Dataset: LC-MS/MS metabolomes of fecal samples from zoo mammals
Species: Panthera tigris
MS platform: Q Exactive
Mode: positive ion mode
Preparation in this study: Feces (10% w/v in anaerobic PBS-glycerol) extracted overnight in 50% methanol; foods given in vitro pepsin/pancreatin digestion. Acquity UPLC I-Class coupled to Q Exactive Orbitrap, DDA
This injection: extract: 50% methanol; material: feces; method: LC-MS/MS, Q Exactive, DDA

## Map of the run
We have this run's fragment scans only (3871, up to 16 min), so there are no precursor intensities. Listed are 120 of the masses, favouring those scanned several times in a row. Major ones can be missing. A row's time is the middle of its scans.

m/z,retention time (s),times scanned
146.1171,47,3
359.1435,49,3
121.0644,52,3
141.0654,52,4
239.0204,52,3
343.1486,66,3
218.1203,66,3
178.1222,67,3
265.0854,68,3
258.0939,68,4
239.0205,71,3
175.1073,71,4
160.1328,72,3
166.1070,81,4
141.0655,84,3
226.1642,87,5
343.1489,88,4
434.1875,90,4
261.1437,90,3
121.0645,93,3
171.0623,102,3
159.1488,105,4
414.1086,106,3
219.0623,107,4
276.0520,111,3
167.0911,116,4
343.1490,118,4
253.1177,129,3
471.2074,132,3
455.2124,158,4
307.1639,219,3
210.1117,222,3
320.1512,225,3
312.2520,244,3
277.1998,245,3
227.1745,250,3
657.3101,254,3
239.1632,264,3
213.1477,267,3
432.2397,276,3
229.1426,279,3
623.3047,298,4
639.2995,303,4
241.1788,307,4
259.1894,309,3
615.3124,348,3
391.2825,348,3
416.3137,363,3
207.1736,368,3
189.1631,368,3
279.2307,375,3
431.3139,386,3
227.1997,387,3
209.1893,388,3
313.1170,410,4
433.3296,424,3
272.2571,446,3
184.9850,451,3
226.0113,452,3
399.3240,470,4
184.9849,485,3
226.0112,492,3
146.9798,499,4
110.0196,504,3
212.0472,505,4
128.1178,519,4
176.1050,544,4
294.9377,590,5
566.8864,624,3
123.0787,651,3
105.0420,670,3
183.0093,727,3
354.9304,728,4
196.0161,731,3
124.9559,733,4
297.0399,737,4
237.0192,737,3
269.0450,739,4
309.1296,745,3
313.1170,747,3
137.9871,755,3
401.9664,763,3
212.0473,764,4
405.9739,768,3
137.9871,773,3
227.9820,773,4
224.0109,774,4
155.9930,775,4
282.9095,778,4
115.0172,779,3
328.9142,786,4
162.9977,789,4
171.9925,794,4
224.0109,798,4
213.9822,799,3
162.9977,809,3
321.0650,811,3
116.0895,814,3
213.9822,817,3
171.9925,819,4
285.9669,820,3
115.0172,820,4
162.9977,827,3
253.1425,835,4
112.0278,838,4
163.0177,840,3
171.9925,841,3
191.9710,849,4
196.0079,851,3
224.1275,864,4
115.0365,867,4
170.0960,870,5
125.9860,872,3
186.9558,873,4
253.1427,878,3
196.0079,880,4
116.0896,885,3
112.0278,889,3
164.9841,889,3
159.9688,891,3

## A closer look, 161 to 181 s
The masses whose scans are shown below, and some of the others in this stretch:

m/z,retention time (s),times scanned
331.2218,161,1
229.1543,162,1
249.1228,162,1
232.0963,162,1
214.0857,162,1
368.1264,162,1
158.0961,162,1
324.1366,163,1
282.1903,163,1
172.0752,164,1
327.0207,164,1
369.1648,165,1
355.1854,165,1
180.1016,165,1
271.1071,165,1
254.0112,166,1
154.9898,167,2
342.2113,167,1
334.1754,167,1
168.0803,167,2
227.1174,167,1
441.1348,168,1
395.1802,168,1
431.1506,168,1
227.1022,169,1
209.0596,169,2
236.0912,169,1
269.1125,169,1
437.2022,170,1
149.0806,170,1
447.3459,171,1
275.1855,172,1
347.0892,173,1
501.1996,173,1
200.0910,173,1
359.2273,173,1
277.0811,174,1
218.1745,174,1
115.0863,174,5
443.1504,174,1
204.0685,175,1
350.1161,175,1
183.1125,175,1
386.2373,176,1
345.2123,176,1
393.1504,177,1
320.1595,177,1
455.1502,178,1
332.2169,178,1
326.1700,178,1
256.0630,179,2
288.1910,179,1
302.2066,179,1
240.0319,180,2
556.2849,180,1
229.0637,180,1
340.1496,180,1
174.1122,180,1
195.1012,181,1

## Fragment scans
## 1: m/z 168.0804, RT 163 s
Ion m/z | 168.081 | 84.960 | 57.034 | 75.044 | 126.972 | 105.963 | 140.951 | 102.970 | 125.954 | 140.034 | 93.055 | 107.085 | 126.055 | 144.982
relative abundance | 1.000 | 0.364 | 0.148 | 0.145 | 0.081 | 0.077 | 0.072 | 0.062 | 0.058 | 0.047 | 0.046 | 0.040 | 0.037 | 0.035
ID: Composition C12H10N+; not identified further. May be an in-source fragment.

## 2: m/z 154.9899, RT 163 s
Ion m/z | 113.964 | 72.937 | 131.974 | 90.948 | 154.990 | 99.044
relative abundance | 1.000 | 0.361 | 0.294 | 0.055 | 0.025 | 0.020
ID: Likely inorganic or metal-containing ion.

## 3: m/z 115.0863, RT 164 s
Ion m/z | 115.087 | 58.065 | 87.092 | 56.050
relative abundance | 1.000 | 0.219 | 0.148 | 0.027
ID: [M+H]+ of C5H10N2O; best candidate, uncertain: 1,3-Dimethyl-2-imidazolidinone, CN1CCN(C)C1=O.
Peak formulas, by exact mass: 115.087 C5H11N2O+ precursor | 87.092 C4H11N2+ loss of CO | 58.065 C3H8N+ loss of C2H3NO | 56.050 C3H6N+ loss of C2H5NO
Possible structures for C5H10N2O [M+H]+ (probability): 1,3-Dimethyl-2-imidazolidinone, CN1CCN(C)C1=O 68% | 1-methylpiperazin-2-one, CN1CCNCC1=O 7% | not listed 25%

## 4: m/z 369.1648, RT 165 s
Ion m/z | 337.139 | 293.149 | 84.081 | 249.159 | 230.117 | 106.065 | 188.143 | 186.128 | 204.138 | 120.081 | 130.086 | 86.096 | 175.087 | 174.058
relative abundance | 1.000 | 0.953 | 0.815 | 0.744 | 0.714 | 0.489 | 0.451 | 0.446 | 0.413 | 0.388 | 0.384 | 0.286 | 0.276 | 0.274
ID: Best ion formula, uncertain: C17H25N2O7+. This ion alone may not settle the call.
Peak formulas, by exact mass: 337.139 C16H21N2O6+ loss of CH4O | 293.149 C15H21N2O4+ loss of C2H4O3 | 249.159 C14H21N2O2+ | 230.117 C14H16NO2+ | 204.138 C13H18NO+ | 188.143 C13H18N+ | 186.128 C13H16N+ | 175.087 C10H11N2O+ | 130.086 C6H12NO2+ | 120.081 C8H10N+ | 106.065 C7H8N+ | 86.096 C5H12N+ | 84.081 C5H10N+

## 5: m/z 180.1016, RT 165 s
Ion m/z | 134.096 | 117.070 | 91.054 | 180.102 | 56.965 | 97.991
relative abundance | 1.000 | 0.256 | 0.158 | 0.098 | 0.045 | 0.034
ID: Likely Homophenylalanine, NC(CCc1ccccc1)C(=O)O (C10H13NO2, [M+H]+).
Peak formulas, by exact mass: 180.102 C10H14NO2+ precursor | 134.096 C9H12N+ loss of CH2O2 | 117.070 C9H9+ loss of CH5NO2 | 91.054 C7H7+ benzyl/tropylium
Possible structures for C10H13NO2 [M+H]+ (probability): Homophenylalanine, NC(CCc1ccccc1)C(=O)O 80% | not listed 20%

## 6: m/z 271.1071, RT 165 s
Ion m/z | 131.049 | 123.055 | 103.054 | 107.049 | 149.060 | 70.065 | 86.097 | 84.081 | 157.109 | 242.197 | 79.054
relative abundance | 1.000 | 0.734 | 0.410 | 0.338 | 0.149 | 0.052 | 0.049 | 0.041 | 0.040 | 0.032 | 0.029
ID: Candidate ion formulas, none certain: C15H15N2O3+, score 0.82. If right, neutral C15H14N2O3, [M+H]+. If C15H15N2O3+: assigned ions: 149.060 C9H9O2+, 131.049 C9H7O+, 123.055 C6H7N2O+, 107.049 C7H7O+, 103.054 C8H7+, 84.081 C5H10N+, 70.065 C4H8N+.

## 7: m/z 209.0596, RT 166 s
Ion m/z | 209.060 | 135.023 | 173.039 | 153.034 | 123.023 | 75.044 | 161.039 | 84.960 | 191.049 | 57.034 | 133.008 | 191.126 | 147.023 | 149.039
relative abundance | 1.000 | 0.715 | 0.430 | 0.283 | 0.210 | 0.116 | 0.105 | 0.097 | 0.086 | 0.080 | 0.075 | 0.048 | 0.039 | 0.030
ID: Best ion formula, uncertain: C14H9O2+.

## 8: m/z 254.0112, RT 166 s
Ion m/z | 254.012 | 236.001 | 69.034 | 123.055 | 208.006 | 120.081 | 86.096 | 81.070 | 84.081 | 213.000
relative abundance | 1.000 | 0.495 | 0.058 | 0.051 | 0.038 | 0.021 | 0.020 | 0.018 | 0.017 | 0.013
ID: Precursor loses H2O to 236.001. Small ions: 69.034 C4H5O+. Candidate ion formulas, none certain: C10H8NO5S+, score 0.38.

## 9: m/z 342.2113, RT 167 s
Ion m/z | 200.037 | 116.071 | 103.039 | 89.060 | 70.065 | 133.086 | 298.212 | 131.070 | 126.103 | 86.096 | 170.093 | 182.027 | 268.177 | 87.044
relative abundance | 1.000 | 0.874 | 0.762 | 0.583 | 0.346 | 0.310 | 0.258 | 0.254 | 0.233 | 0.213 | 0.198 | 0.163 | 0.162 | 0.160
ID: Small ions: 133.086 C6H13O3+, 131.070 C6H11O3+, 126.103 C6H12N3+, 116.071 C5H10NO2+, 103.039 C4H7O3+, 89.060 C4H9O2+, 87.044 C4H7O2+, 86.096 C5H12N+, 70.065 C4H8N+.

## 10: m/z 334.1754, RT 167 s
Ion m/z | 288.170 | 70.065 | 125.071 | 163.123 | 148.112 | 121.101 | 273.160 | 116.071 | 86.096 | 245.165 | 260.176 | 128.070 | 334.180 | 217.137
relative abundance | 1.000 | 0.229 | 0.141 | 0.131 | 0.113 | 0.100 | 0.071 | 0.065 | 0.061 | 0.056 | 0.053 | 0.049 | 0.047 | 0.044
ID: Best ion formula, uncertain: C17H24N3O4+. This spectrum alone may not be enough to confirm it.
Peak formulas, by exact mass: 288.170 C16H22N3O2+ loss of CH2O2 | 273.160 C16H21N2O2+ loss of CH3NO2 | 260.176 C15H22N3O+ loss of C2H2O3 | 245.165 C15H21N2O+ loss of C2H3NO3 | 163.123 C10H15N2+ | 148.112 C10H14N+ | 128.070 C6H10NO2+ | 125.071 C6H9N2O+ | 121.101 C9H13+ | 116.071 C5H10NO2+ | 86.096 C5H12N+ | 70.065 C4H8N+

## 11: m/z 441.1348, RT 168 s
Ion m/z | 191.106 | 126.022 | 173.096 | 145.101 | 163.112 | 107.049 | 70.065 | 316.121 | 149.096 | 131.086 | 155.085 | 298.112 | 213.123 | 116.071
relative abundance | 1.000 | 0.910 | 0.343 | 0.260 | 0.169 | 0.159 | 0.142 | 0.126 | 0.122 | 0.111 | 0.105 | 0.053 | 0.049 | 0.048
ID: Small ions: 163.112 C11H15O+, 155.085 C12H11+, 149.096 C10H13O+, 145.101 C11H13+, 131.086 C10H11+, 107.049 C7H7O+, 70.065 C4H8N+.

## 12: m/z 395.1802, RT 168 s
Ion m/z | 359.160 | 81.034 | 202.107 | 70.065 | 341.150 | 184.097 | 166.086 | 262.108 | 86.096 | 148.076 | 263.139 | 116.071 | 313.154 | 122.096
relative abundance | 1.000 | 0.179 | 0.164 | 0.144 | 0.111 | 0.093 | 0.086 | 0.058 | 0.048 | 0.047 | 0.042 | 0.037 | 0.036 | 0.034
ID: Precursor loses 2 H2O to 359.160, 3 H2O to 341.150. Small ions: 166.086 C9H12NO2+, 81.034 C5H5O+, 70.065 C4H8N+. Candidate ion formulas, none certain: C19H27N2O7+, score 0.48.

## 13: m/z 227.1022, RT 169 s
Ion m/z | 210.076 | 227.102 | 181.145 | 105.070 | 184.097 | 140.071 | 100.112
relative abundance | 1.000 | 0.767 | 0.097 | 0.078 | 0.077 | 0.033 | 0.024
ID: Ion C10H15N2O4+, likely [M+H]+ of C10H14N2O4; structure open.
Peak formulas, by exact mass: 227.102 C10H15N2O4+ precursor | 210.076 C10H12NO4+ loss of NH3 | 184.097 C9H14NO3+ loss of HNCO | 105.070 C8H9+
Possible structures for C10H14N2O4 [M+H]+ (probability): Porphobilinogen, NCc1[nH]cc(CCC(=O)O)c1CC(=O)O 35% | not listed 65%

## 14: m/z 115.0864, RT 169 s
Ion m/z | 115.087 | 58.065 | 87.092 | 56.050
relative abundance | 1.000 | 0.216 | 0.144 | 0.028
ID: [M+H]+ of C5H10N2O; best candidate, uncertain: 1,3-Dimethyl-2-imidazolidinone, CN1CCN(C)C1=O.
Peak formulas, by exact mass: 115.087 C5H11N2O+ precursor | 87.092 C4H11N2+ loss of CO | 58.065 C3H8N+ loss of C2H3NO | 56.050 C3H6N+ loss of C2H5NO
Possible structures for C5H10N2O [M+H]+ (probability): 1,3-Dimethyl-2-imidazolidinone, CN1CCN(C)C1=O 68% | 1-methylpiperazin-2-one, CN1CCNCC1=O 7% | not listed 25%

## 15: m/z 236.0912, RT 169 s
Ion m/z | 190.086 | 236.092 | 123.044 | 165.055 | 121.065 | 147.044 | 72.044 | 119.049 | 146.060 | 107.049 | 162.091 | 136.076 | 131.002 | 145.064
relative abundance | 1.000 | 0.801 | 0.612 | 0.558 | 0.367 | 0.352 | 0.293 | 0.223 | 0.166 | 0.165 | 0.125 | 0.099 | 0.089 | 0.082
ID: Level 3: related to the [M+H]+ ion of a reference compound, O=C(O)C(Cc1ccc(O)cc1)NCCCO, with -H4 (-4.0313 Da). So [M+H]+ of C12H13NO4. Probably four fewer hydrogens (two more double bonds or rings); the site is not known. The formula is firmer than the structure.
Peak formulas, by exact mass: 236.092 C12H14NO4+ precursor | 190.086 C11H12NO2+ loss of CH2O2 | 165.055 C9H9O3+ loss of C3H5NO | 147.044 C9H7O2+ loss of C3H7NO2 | 146.060 C9H8NO+ loss of C3H6O3 | 136.076 C8H10NO+ | 123.044 C7H7O2+ | 121.065 C8H9O+ | 119.049 C8H7O+ | 107.049 C7H7O+ | 72.044 C3H6NO+

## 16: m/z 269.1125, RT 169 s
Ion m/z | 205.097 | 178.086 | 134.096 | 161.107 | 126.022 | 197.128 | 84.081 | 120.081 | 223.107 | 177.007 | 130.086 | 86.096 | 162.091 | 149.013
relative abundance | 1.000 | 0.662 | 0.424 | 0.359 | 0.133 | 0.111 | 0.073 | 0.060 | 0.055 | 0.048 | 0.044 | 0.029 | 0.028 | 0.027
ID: Ion C12H17N2O5+, likely [M+H]+ of C12H16N2O5; structure open. Class: Carboxylic acids and derivatives.
Peak formulas, by exact mass: 223.107 C11H15N2O3+ loss of CH2O2 | 205.097 C11H13N2O2+ loss of CH2O2 + H2O | 197.128 C10H17N2O2+ loss of C2O3 | 178.086 C10H12NO2+ loss of C2H5NO3 | 161.107 C10H13N2+ | 134.096 C9H12N+ | 130.086 C6H12NO2+ | 120.081 C8H10N+ | 84.081 C5H10N+
Possible structures for C12H16N2O5 [M+H]+ (probability): NC(CCCCn1c(C=O)ccc1C(=O)O)C(=O)O (in silico) 18% | not listed 82%

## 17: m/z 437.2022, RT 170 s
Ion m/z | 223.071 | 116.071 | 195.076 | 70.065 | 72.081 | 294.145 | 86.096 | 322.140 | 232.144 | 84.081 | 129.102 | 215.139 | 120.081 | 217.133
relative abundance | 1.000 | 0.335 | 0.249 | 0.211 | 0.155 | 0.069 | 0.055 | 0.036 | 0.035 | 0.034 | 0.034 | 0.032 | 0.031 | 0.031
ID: Best ion formula, uncertain: C20H29N4O7+.
Peak formulas, by exact mass: 294.145 C14H20N3O4+ | 223.071 C10H11N2O4+ | 195.076 C9H11N2O3+ | 116.071 C5H10NO2+ | 86.096 C5H12N+ | 72.081 C4H10N+ | 70.065 C4H8N+

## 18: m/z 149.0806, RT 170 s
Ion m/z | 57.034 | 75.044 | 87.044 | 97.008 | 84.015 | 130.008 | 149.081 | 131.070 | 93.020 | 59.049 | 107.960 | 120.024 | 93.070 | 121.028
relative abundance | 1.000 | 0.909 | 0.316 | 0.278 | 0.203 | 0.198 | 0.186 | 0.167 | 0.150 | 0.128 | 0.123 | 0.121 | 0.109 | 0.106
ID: Composition C6H13O4+; not identified further.
Peak formulas, by exact mass: 149.081 C6H13O4+ precursor | 131.070 C6H11O3+ loss of H2O | 87.044 C4H7O2+ loss of C2H6O2 | 75.044 C3H7O2+ loss of C3H6O2 | 59.049 C3H7O+ loss of C3H6O3 | 57.034 C3H5O+ loss of C3H8O3

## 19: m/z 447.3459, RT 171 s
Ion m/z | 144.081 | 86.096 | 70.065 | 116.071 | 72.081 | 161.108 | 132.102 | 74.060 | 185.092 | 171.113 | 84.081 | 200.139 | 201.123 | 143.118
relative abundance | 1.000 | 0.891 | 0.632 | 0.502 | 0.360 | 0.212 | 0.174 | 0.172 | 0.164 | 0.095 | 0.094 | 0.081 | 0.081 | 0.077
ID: Small ions: 171.113 C8H15N2O2+, 161.108 C10H13N2+, 144.081 C10H10N+, 143.118 C7H15N2O+, 132.102 C6H14NO2+, 116.071 C5H10NO2+, 86.096 C5H12N+, 84.081 C5H10N+, 74.060 C3H8NO+, 72.081 C4H10N+, 70.065 C4H8N+.

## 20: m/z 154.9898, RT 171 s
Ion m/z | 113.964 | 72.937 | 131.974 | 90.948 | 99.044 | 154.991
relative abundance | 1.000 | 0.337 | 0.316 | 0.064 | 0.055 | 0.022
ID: Likely inorganic or metal-containing ion.

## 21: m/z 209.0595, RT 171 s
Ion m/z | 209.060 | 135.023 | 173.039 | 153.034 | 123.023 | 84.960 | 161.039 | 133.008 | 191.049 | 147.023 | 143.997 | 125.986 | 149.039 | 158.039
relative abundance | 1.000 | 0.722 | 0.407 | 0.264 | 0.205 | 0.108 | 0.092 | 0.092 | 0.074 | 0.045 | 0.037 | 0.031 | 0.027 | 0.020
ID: Best ion formula, uncertain: C14H9O2+. This scan alone may not settle the call.

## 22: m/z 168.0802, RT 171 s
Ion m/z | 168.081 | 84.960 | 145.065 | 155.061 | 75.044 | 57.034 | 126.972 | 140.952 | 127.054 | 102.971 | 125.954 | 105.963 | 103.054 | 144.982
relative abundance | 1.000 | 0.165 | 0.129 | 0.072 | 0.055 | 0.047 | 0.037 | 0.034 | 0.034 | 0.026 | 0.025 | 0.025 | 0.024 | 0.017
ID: Small ions: 127.054 C10H7+, 103.054 C8H7+, 75.044 C3H7O2+.

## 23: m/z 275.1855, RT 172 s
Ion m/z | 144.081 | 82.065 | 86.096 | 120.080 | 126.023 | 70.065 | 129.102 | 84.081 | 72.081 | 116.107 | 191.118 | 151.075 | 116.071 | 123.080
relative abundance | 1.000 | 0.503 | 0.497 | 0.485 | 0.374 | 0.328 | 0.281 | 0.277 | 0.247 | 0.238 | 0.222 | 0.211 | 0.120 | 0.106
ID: Small ions: 144.081 C10H10N+, 129.102 C6H13N2O+, 120.080 C8H10N+, 116.107 C6H14NO+, 86.096 C5H12N+, 84.081 C5H10N+, 82.065 C5H8N+, 72.081 C4H10N+, 70.065 C4H8N+. Candidate ion formulas, none certain: C15H23N4O+, score 0.15.

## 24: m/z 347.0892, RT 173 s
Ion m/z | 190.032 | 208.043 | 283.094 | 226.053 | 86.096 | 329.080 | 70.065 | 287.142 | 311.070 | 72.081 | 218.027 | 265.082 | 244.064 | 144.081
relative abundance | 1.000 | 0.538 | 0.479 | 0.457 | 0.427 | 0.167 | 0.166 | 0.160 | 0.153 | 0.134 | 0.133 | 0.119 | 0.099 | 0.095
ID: Ion C13H19N2O7S+, likely [M+H]+ of C13H18N2O7S; structure open.
Peak formulas, by exact mass: 329.080 C13H17N2O6S+ loss of H2O | 311.070 C13H15N2O5S+ loss of 2 H2O | 265.082 C12H13N2O5+ | 244.064 C10H14NO4S+ | 226.053 C10H12NO3S+ | 218.027 C11H8NO2S+ | 208.043 C10H10NO2S+ | 190.032 C10H8NOS+ | 144.081 C10H10N+ | 86.096 C5H12N+ | 72.081 C4H10N+ | 70.065 C4H8N+

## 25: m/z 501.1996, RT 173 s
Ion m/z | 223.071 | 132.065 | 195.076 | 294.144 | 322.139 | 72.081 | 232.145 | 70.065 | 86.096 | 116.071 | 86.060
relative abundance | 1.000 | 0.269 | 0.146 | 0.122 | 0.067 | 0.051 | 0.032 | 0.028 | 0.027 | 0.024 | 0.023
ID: Small ions: 132.065 C5H10NO3+, 72.081 C4H10N+. Candidate ion formulas, none certain: C21H33N4O8S+, score 0.37.

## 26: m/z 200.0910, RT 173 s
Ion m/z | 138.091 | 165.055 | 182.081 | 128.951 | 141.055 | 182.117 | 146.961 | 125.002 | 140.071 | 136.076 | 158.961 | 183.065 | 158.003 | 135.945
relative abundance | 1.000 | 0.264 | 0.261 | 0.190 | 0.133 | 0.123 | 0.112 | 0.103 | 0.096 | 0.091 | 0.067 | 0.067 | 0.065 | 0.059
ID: Composition C9H14NO4+; not identified further. This scan alone may not settle the call.
Peak formulas, by exact mass: 183.065 C9H11O4+ loss of NH3 | 182.081 C9H12NO3+ loss of H2O | 165.055 C9H9O3+ loss of H2O + NH3 | 141.055 C7H9O3+ loss of C2H5NO | 140.071 C7H10NO2+ loss of C2H4O2 | 138.091 C8H12NO+ loss of CH2O3 | 136.076 C8H10NO+ loss of CH2O2 + H2O

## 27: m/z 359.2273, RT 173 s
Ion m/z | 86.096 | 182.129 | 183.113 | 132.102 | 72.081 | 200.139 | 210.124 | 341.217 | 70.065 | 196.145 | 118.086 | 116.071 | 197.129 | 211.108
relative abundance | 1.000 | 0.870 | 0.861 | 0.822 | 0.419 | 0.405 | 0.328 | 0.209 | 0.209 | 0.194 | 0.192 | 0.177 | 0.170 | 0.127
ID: [M+H]+ of C16H30N4O5; a weak lead is Gln-Val-Leu, CC(C)CC(NC(=O)C(NC(=O)C(N)CCC(N)=O)C(C)C)C(=O)O or something close to it.
Peak formulas, by exact mass: 341.217 C16H29N4O4+ loss of H2O | 211.108 C10H15N2O3+ | 210.124 C10H16N3O2+ | 200.139 C9H18N3O2+ | 197.129 C10H17N2O2+ | 196.145 C10H18N3O+ | 183.113 C9H15N2O2+ | 182.129 C9H16N3O+ | 132.102 C6H14NO2+ | 118.086 C5H12NO2+ | 116.071 C5H10NO2+ | 86.096 C5H12N+ | 72.081 C4H10N+ | 70.065 C4H8N+
Possible structures for C16H30N4O5 [M+H]+ (probability): Gln-Val-Leu, CC(C)CC(NC(=O)C(NC(=O)C(N)CCC(N)=O)C(C)C)C(=O)O 33% | Gln-Val-Ile, CCC(C)C(NC(=O)C(NC(=O)C(N)CCC(N)=O)C(C)C)C(=O)O 12% | not listed 55%

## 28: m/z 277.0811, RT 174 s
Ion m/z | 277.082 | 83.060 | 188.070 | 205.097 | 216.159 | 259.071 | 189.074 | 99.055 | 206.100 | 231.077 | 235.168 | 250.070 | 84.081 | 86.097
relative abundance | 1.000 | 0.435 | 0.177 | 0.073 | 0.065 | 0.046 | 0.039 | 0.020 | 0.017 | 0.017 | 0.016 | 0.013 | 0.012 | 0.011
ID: Best ion formula, uncertain: C13H13N2O5+.
Peak formulas, by exact mass: 277.082 C13H13N2O5+ precursor | 259.071 C13H11N2O4+ loss of H2O | 205.097 C11H13N2O2+ loss of C2O3 | 188.070 C11H10NO2+ loss of C2H3NO3 | 99.055 C4H7N2O+ | 83.060 C4H7N2+

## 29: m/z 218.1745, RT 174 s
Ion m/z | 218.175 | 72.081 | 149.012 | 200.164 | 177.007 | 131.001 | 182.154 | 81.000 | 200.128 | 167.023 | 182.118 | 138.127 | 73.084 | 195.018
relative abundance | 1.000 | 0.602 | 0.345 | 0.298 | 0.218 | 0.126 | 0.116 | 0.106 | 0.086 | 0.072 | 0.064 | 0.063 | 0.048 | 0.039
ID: Ion C11H24NO3+, likely [M+H]+ of C11H23NO3; structure open.
Peak formulas, by exact mass: 218.175 C11H24NO3+ precursor | 200.164 C11H22NO2+ loss of H2O | 182.154 C11H20NO+ loss of 2 H2O | 138.127 C9H16N+ | 72.081 C4H10N+
Possible structures for C11H23NO3 [M+H]+ (probability): 9-(2-hydroxyethylamino)nonanoic acid, O=C(O)CCCCCCCCNCCO 51% | 8-(3-hydroxypropylamino)octanoic acid, O=C(O)CCCCCCCNCCCO 3% | 11-(hydroxyamino)undecanoic acid, O=C(O)CCCCCCCCCCNO 3% | not listed 43%

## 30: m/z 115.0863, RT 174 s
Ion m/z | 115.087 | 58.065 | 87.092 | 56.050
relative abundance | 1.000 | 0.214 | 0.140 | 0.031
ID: [M+H]+ of C5H10N2O; best candidate, uncertain: 1,3-Dimethyl-2-imidazolidinone, CN1CCN(C)C1=O.
Peak formulas, by exact mass: 115.087 C5H11N2O+ precursor | 87.092 C4H11N2+ loss of CO | 58.065 C3H8N+ loss of C2H3NO | 56.050 C3H6N+ loss of C2H5NO
Possible structures for C5H10N2O [M+H]+ (probability): 1,3-Dimethyl-2-imidazolidinone, CN1CCN(C)C1=O 68% | 1-methylpiperazin-2-one, CN1CCNCC1=O 7% | not listed 25%

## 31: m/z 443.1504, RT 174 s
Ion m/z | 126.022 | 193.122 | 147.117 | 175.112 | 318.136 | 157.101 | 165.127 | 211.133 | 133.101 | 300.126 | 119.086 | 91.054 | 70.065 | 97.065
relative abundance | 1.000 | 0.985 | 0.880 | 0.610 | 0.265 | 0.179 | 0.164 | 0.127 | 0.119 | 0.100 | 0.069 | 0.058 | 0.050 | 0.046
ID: Small ions: 165.127 C11H17O+, 157.101 C12H13+, 147.117 C11H15+, 133.101 C10H13+, 119.086 C9H11+, 91.054 C7H7+.

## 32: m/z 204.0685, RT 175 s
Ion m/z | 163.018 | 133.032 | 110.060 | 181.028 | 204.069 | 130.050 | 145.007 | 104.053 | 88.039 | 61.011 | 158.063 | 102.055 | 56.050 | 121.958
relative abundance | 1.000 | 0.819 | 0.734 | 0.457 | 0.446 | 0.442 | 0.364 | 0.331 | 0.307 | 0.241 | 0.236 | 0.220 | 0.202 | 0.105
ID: Best ion formula, uncertain: C8H14NO3S+.
Peak formulas, by exact mass: 204.069 C8H14NO3S+ precursor | 158.063 C7H12NOS+ loss of CH2O2 | 133.032 C5H9O2S+ loss of C3H5NO | 130.050 C5H8NO3+ loss of C3H6S | 110.060 C6H8NO+ loss of C2H6O2S | 104.053 C4H10NS+ | 102.055 C4H8NO2+ | 88.039 C3H6NO2+ | 61.011 C2H5S+ | 56.050 C3H6N+

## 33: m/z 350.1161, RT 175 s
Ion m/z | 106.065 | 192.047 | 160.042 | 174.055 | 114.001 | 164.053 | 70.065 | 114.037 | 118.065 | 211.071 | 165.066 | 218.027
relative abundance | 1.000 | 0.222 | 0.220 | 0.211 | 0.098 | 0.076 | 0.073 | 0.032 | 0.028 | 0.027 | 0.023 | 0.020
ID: Ampicillin, C16H19N3O4S, [M+H]+, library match (level 2). SMILES CC1(C)SC2C(N=C(O)C(N)c3ccccc3)C(=O)N2C1C(=O)O.
Peak formulas, by exact mass: 218.027 C11H8NO2S+ | 211.071 C9H11N2O4+ | 192.047 C10H10NOS+ | 174.055 C10H8NO2+ | 165.066 C8H9N2O2+ | 164.053 C9H10NS+ | 160.042 C6H10NO2S+ | 118.065 C8H8N+ | 114.037 C5H8NS+ | 114.001 C4H4NOS+ | 106.065 C7H8N+ (piece *C(N)c1ccccc1) | 70.065 C4H8N+

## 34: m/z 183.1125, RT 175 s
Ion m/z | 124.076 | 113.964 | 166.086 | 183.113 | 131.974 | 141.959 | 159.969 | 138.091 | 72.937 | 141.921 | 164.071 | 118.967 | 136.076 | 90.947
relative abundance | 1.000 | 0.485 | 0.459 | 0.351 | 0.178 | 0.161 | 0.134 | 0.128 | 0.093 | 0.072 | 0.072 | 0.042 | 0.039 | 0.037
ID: Precursor loses NH3 to 166.086, CH3NO to 138.091. Small ions: 166.086 C9H12NO2+, 138.091 C8H12NO+, 124.076 C7H10NO+.

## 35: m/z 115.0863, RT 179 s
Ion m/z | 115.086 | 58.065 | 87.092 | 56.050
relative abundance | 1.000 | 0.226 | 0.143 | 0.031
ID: [M+H]+ of C5H10N2O; best candidate, uncertain: 1,3-Dimethyl-2-imidazolidinone, CN1CCN(C)C1=O.
Peak formulas, by exact mass: 115.086 C5H11N2O+ precursor | 87.092 C4H11N2+ loss of CO | 58.065 C3H8N+ loss of C2H3NO | 56.050 C3H6N+ loss of C2H5NO
Possible structures for C5H10N2O [M+H]+ (probability): 1,3-Dimethyl-2-imidazolidinone, CN1CCN(C)C1=O 68% | 1-methylpiperazin-2-one, CN1CCNCC1=O 7% | not listed 25%

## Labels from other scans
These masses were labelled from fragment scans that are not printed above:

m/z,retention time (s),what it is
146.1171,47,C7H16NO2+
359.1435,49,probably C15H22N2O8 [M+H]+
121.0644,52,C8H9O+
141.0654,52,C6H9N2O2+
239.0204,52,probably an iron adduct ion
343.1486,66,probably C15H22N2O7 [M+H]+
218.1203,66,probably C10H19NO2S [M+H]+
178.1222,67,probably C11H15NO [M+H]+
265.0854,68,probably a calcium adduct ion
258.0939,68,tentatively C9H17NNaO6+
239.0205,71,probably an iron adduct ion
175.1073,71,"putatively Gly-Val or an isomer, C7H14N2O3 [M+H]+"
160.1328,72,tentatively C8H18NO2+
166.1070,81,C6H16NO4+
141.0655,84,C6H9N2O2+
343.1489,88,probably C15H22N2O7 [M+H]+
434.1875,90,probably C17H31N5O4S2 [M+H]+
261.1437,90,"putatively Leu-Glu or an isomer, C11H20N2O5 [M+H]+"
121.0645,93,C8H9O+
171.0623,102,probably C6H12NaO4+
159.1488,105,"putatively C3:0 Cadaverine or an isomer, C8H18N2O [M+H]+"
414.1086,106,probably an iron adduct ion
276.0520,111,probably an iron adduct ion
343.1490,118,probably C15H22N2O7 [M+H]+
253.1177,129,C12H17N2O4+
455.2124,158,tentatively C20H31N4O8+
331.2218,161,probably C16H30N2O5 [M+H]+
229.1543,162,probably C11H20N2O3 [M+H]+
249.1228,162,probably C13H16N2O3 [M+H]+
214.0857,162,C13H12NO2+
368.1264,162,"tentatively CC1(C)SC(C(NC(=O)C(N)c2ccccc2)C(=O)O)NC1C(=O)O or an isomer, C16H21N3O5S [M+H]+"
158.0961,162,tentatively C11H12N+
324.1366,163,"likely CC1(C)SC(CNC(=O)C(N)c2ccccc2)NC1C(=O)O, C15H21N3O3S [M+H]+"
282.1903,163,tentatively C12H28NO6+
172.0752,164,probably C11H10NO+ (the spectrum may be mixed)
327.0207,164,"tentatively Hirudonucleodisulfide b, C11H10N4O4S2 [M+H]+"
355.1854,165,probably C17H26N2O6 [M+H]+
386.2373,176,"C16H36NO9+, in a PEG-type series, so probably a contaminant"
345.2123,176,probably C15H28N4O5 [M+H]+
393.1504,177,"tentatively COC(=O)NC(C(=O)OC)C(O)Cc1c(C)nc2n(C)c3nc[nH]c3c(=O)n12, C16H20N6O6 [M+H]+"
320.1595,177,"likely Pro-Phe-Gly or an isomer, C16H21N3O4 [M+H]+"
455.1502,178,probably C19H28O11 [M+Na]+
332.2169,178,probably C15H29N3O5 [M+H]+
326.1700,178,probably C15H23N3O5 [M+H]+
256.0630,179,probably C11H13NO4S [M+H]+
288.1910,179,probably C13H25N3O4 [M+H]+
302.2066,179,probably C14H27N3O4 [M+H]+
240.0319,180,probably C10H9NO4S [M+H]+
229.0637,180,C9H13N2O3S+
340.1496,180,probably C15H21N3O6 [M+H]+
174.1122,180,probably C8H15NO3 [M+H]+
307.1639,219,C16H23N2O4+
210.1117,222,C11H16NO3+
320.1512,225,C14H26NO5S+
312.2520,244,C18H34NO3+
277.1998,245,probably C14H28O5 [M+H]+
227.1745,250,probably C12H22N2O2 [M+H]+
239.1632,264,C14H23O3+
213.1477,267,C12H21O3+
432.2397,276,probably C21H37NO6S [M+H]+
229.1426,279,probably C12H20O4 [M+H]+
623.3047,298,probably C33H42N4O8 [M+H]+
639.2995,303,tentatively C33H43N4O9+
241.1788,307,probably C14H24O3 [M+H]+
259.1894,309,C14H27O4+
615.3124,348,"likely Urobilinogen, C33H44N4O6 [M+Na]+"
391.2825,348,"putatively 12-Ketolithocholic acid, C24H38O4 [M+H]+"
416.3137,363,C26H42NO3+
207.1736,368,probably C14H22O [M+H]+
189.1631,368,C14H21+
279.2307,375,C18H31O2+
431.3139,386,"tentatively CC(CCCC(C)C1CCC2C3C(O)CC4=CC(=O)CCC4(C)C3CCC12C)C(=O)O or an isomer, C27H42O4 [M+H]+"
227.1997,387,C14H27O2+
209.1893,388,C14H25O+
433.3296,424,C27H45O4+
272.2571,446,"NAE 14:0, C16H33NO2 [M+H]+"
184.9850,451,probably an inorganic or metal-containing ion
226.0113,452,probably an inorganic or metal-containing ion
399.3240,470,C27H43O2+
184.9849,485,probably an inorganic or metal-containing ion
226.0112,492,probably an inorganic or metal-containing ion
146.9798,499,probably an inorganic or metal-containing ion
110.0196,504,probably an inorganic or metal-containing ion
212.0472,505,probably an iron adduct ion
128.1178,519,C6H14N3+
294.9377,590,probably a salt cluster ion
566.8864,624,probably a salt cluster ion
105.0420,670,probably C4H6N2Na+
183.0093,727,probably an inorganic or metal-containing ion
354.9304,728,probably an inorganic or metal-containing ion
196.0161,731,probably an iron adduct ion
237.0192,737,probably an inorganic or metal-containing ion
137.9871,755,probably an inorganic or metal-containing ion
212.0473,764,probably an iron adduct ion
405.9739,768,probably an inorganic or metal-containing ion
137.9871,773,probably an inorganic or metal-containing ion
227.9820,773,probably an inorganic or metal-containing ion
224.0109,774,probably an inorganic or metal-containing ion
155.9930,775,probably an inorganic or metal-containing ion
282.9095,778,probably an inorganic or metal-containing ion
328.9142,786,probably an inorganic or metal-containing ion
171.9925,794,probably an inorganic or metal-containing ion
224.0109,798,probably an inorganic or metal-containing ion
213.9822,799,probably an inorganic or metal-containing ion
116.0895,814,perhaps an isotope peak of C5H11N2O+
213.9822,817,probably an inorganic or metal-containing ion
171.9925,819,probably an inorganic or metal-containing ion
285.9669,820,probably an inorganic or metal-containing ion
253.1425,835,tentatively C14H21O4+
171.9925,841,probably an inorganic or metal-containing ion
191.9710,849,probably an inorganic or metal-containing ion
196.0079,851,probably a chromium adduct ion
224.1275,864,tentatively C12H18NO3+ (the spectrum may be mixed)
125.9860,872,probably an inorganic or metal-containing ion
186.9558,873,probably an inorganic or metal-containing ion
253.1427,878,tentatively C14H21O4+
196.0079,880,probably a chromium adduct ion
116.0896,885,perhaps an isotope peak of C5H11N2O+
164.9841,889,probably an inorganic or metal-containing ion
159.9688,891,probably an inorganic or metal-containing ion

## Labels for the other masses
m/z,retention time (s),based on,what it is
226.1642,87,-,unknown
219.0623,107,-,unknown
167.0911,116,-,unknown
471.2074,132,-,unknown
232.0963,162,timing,probably [M+H-NH3]+ of the molecule that gives 249.1228 (C13H16N2O3)
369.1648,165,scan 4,tentatively C17H25N2O7+
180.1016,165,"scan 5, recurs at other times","likely Homophenylalanine, C10H13NO2 [M+H]+ (perhaps background, or a peak's tail)"
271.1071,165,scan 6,unknown
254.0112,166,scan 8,unknown
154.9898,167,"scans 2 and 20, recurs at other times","probably an inorganic or metal-containing ion (perhaps background, or a peak's tail)"
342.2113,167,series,"likely a PEG-type polymer or detergent, one of a series with steps of C2H4O"
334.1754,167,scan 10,tentatively C17H24N3O4+
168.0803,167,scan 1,probably C12H10N+
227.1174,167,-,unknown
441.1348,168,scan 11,unknown
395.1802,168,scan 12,unknown
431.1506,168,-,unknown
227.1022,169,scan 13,probably C10H14N2O4 [M+H]+
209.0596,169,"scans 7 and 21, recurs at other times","tentatively C14H9O2+ (perhaps background, or a peak's tail)"
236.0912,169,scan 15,probably C12H13NO4 [M+H]+
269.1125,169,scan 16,probably C12H16N2O5 [M+H]+
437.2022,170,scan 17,tentatively C20H29N4O7+
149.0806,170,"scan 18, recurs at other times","C6H13O4+ (perhaps background, or a peak's tail)"
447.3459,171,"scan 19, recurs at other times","unknown (perhaps background, or a peak's tail)"
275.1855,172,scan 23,unknown
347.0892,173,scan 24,probably C13H18N2O7S [M+H]+
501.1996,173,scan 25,unknown
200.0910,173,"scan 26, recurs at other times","probably C9H14NO4+ (perhaps background, or a peak's tail)"
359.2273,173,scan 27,"tentatively Gln-Val-Leu or an isomer, C16H30N4O5 [M+H]+"
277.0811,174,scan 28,tentatively C13H13N2O5+
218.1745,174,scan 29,probably C11H23NO3 [M+H]+
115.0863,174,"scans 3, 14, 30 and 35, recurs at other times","tentatively 1,3-Dimethyl-2-imidazolidinone, C5H10N2O [M+H]+ (perhaps background, or a peak's tail)"
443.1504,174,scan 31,unknown
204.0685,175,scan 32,tentatively C8H14NO3S+
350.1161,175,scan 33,"putatively Ampicillin, C16H19N3O4S [M+H]+"
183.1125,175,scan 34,unknown
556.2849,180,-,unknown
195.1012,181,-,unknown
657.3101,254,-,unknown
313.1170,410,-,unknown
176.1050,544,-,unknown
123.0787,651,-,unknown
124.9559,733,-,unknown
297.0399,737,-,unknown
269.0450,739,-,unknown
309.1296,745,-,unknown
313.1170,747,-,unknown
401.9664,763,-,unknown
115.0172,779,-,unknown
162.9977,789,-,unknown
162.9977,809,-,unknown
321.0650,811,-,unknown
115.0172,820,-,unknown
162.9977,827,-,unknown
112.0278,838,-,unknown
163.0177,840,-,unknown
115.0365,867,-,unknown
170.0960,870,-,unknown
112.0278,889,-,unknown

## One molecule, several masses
- At 162 s, 2 masses probably come from one molecule, C13H16N2O3: 249.1228 [M+H]+ and 232.0963 [M+H-NH3]+.